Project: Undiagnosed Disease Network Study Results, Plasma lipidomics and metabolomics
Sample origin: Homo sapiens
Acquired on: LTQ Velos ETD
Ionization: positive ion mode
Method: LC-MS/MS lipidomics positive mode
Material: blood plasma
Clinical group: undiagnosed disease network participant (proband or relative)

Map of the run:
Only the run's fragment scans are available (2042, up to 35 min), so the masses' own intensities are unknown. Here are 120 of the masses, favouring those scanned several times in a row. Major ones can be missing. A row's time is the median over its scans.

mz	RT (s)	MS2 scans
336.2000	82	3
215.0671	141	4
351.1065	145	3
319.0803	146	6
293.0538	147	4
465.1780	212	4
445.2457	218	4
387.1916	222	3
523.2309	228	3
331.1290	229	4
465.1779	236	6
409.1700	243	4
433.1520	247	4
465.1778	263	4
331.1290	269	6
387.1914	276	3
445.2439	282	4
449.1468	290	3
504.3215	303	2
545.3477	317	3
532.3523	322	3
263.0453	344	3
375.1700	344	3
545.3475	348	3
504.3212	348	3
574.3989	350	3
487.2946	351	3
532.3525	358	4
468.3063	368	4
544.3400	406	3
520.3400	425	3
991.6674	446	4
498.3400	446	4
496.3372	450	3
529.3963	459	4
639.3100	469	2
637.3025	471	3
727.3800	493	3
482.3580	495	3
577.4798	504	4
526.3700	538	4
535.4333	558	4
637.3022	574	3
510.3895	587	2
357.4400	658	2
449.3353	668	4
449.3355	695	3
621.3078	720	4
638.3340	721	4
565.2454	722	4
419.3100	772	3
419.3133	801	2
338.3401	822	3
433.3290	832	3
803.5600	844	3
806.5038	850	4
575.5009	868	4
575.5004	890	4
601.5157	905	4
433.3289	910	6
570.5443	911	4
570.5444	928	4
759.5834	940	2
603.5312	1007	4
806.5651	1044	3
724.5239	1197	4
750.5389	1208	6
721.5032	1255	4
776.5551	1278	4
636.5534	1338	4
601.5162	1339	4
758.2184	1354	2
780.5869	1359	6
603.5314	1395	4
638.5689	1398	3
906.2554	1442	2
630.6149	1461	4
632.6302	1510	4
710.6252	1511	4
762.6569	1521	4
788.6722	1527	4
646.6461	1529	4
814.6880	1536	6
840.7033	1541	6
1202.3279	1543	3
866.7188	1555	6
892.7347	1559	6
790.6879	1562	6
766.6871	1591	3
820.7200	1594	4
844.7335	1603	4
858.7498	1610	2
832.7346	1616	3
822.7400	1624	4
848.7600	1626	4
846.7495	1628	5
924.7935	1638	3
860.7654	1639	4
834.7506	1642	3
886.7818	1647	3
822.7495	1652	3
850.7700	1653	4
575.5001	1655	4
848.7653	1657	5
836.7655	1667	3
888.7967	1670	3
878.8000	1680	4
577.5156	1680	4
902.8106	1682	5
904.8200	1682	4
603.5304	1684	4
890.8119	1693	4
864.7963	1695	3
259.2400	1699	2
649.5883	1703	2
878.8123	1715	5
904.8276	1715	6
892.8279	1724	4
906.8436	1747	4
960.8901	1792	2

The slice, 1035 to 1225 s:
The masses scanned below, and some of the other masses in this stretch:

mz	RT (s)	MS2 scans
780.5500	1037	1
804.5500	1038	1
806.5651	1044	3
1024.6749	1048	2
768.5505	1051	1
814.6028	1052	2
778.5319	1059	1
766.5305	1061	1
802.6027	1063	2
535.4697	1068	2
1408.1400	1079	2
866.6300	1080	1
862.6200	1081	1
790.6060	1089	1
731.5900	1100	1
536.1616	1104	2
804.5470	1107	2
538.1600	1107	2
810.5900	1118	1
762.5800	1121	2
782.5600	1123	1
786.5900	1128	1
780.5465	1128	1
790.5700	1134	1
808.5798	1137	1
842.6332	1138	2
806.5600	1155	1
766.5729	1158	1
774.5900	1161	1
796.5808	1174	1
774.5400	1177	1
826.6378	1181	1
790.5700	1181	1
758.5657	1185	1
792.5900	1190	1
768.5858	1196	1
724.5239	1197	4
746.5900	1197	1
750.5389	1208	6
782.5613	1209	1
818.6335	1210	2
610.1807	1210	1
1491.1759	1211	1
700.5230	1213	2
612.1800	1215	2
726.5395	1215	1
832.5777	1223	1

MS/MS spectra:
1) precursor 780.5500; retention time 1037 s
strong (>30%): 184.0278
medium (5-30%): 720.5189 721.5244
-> Composition C44H79NO8P+; not identified further. (p = 0.91). Class: Glycerophospholipids. This scan alone may not settle the call.
Peaks:
  m/z 184.0278 C8H9O3P+•

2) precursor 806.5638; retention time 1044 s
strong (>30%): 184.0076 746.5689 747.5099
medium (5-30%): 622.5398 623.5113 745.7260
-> Ion formula probably C46H81NO8P+. This scan alone may not settle the call.

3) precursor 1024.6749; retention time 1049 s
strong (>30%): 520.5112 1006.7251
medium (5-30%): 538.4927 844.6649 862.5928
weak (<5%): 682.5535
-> Ion formula probably C52H98NO18+. This scan alone may not settle the call. Some main peaks are unassigned, so the spectrum may be mixed.

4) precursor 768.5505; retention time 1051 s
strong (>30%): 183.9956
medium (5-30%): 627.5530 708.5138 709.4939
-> Ion formula probably C43H79NO8P+. This scan alone may not settle the call.

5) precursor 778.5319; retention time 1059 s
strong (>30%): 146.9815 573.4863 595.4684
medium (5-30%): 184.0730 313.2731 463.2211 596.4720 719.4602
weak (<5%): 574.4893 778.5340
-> Ion formula probably C42H78NNaO8P+. (p = 0.51). Class: Glycerophospholipids.
Peaks:
  m/z 146.9815 C2H5NaO4P+
  m/z 313.2731 C19H37O3+
  m/z 463.2211 C23H37NaO6P+
  m/z 573.4863 C37H65O4+
  m/z 719.4602 C39H69NaO8P+
  m/z 778.5340 C42H78NNaO8P+ (precursor)

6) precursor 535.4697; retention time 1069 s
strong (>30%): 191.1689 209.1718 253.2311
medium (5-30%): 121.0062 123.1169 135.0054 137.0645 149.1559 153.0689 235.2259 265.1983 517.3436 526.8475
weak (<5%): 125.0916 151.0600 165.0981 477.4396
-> Composition C34H63O4+; not identified further. This scan alone may not settle the call.

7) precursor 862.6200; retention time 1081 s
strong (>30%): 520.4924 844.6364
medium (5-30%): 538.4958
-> Composition C46H88NO13+; not identified further. This scan alone may not settle the call. Some main peaks are unassigned, so the spectrum may be mixed.

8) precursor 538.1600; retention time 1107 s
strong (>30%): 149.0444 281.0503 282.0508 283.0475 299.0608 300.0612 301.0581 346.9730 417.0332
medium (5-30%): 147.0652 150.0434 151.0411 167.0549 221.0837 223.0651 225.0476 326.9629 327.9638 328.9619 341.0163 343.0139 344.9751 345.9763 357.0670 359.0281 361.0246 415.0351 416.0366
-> Small ions: 149.0444 C5H9O5+, 147.0652 C6H11O4+.

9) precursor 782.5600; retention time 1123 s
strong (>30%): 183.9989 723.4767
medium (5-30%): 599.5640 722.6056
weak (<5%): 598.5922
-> Ion formula probably C42H82NNaO8P+. This scan alone may not settle the call.

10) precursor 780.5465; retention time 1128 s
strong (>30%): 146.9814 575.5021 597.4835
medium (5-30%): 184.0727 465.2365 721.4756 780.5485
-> Ion C42H80NNaO8P+, likely [M+Na]+ of C42H80NO8P; structure open. (p = 0.83). Class: Glycerophospholipids.
Peaks:
  m/z 146.9814 C2H5NaO4P+
  m/z 465.2365 C23H39NaO6P+
  m/z 575.5021 C37H67O4+
  m/z 721.4756 C39H71NaO8P+
  m/z 780.5485 C42H80NNaO8P+ (precursor)

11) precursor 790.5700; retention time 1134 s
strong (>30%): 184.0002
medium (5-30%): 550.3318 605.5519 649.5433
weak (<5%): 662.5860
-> A weak lead: PC O-38:7, C46H80NO7P, [M+H]+. (p = 0.62).
Peaks:
  m/z 184.0002 C3H7NO6P+
  m/z 605.5519 C42H71NO+•
  m/z 662.5860 C45H76NO2+

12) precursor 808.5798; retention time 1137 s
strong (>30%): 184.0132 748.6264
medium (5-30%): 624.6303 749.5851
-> Ion formula probably C46H83NO8P+. (p = 0.54)

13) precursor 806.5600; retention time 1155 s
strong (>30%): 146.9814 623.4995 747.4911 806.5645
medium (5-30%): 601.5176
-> Probably PC 36:3, C44H82NO8P, as [M+Na]+. (p = 0.83).
Peaks:
  m/z 146.9814 C2H5NaO4P+
  m/z 601.5176 C39H69O4+
  m/z 747.4911 C41H73NaO8P+
  m/z 806.5645 C44H82NNaO8P+ (precursor)

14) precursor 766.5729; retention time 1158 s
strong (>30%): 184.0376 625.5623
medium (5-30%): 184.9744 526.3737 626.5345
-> Ion formula probably C44H81NO7P+. This scan alone may not settle the call.

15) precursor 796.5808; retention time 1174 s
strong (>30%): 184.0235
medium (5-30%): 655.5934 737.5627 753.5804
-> Ion formula probably C45H83NO8P+.
Peaks:
  m/z 184.0235 C7H6NO5+

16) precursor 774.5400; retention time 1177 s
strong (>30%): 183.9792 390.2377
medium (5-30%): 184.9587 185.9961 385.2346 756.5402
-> Ion formula probably C45H77NO7P+. This scan alone may not settle the call.

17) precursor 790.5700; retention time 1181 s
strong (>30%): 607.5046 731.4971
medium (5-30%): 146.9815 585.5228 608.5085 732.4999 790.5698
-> Ion C44H82NNaO7P+, likely [M+Na]+ of C44H82NO7P; structure open. (p = 0.74). Class: Glycerophospholipids.
Peaks:
  m/z 146.9815 C2H5NaO4P+
  m/z 585.5228 C39H69O3+
  m/z 731.4971 C41H73NaO7P+
  m/z 790.5698 C44H82NNaO7P+ (precursor)

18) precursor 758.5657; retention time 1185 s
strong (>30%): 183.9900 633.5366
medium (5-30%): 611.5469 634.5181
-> Ion formula probably C42H81NO8P+. Some main peaks are unassigned, so the spectrum may be mixed.

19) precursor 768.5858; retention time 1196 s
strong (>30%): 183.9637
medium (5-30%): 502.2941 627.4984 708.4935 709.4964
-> Probably PC 36:2, C44H84NO8P, as [M+H-H2O]+. (p = 0.72).
Peaks:
  m/z 183.9637 C2H3NO7P+

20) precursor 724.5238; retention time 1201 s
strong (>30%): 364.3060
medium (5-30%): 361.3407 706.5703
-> Ion formula probably C41H75NO7P+. This scan alone may not settle the call.

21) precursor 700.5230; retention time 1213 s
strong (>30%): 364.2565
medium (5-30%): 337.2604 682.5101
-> Composition C39H75NO7P+; not identified further. This scan alone may not settle the call. Some main peaks are unassigned, so the spectrum may be mixed.

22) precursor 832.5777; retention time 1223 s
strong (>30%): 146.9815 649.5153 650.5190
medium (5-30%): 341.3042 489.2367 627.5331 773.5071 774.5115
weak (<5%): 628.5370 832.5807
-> Composition C46H84NNaO8P+; not identified further. (p = 0.91). Class: Glycerophospholipids.
Peaks:
  m/z 146.9815 C2H5NaO4P+
  m/z 341.3042 C21H41O3+
  m/z 489.2367 C25H39NaO6P+
  m/z 627.5331 C41H71O4+
  m/z 773.5071 C43H75NaO8P+
  m/z 832.5807 C46H84NNaO8P+ (precursor)

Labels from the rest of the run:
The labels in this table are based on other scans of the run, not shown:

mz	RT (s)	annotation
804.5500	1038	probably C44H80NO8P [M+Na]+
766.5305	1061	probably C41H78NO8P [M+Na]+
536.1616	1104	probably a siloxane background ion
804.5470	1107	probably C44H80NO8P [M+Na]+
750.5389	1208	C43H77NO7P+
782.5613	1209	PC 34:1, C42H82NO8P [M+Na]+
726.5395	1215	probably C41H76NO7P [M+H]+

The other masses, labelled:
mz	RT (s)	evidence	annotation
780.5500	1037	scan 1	probably C44H79NO8P+
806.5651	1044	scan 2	tentatively C46H81NO8P+
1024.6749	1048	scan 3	tentatively C52H98NO18+ (the spectrum may be mixed)
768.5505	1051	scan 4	tentatively C43H79NO8P+
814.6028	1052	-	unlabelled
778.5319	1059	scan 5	tentatively C42H78NNaO8P+
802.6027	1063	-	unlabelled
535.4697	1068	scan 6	probably C34H63O4+
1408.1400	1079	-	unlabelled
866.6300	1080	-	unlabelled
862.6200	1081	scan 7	probably C46H88NO13+ (the spectrum may be mixed)
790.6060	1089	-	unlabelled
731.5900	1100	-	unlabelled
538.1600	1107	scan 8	unlabelled
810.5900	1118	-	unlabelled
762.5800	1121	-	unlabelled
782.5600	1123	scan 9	tentatively C42H82NNaO8P+
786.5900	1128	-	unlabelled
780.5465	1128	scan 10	probably C42H80NO8P [M+Na]+
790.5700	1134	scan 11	tentatively PC O-38:7, C46H80NO7P [M+H]+
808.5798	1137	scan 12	tentatively C46H83NO8P+
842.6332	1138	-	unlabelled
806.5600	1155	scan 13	likely PC 36:3, C44H82NO8P [M+Na]+
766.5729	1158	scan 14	tentatively C44H81NO7P+
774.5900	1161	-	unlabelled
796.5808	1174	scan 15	tentatively C45H83NO8P+
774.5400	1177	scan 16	tentatively C45H77NO7P+
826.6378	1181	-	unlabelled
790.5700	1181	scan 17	probably C44H82NO7P [M+Na]+
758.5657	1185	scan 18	tentatively C42H81NO8P+ (the spectrum may be mixed)
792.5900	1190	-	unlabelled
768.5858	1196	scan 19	likely PC 36:2, C44H84NO8P [M+H-H2O]+
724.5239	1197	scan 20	tentatively C41H75NO7P+
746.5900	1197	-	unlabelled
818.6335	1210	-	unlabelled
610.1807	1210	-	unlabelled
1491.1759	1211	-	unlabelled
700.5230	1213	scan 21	probably C39H75NO7P+ (the spectrum may be mixed)
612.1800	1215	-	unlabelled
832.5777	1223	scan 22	C46H84NNaO8P+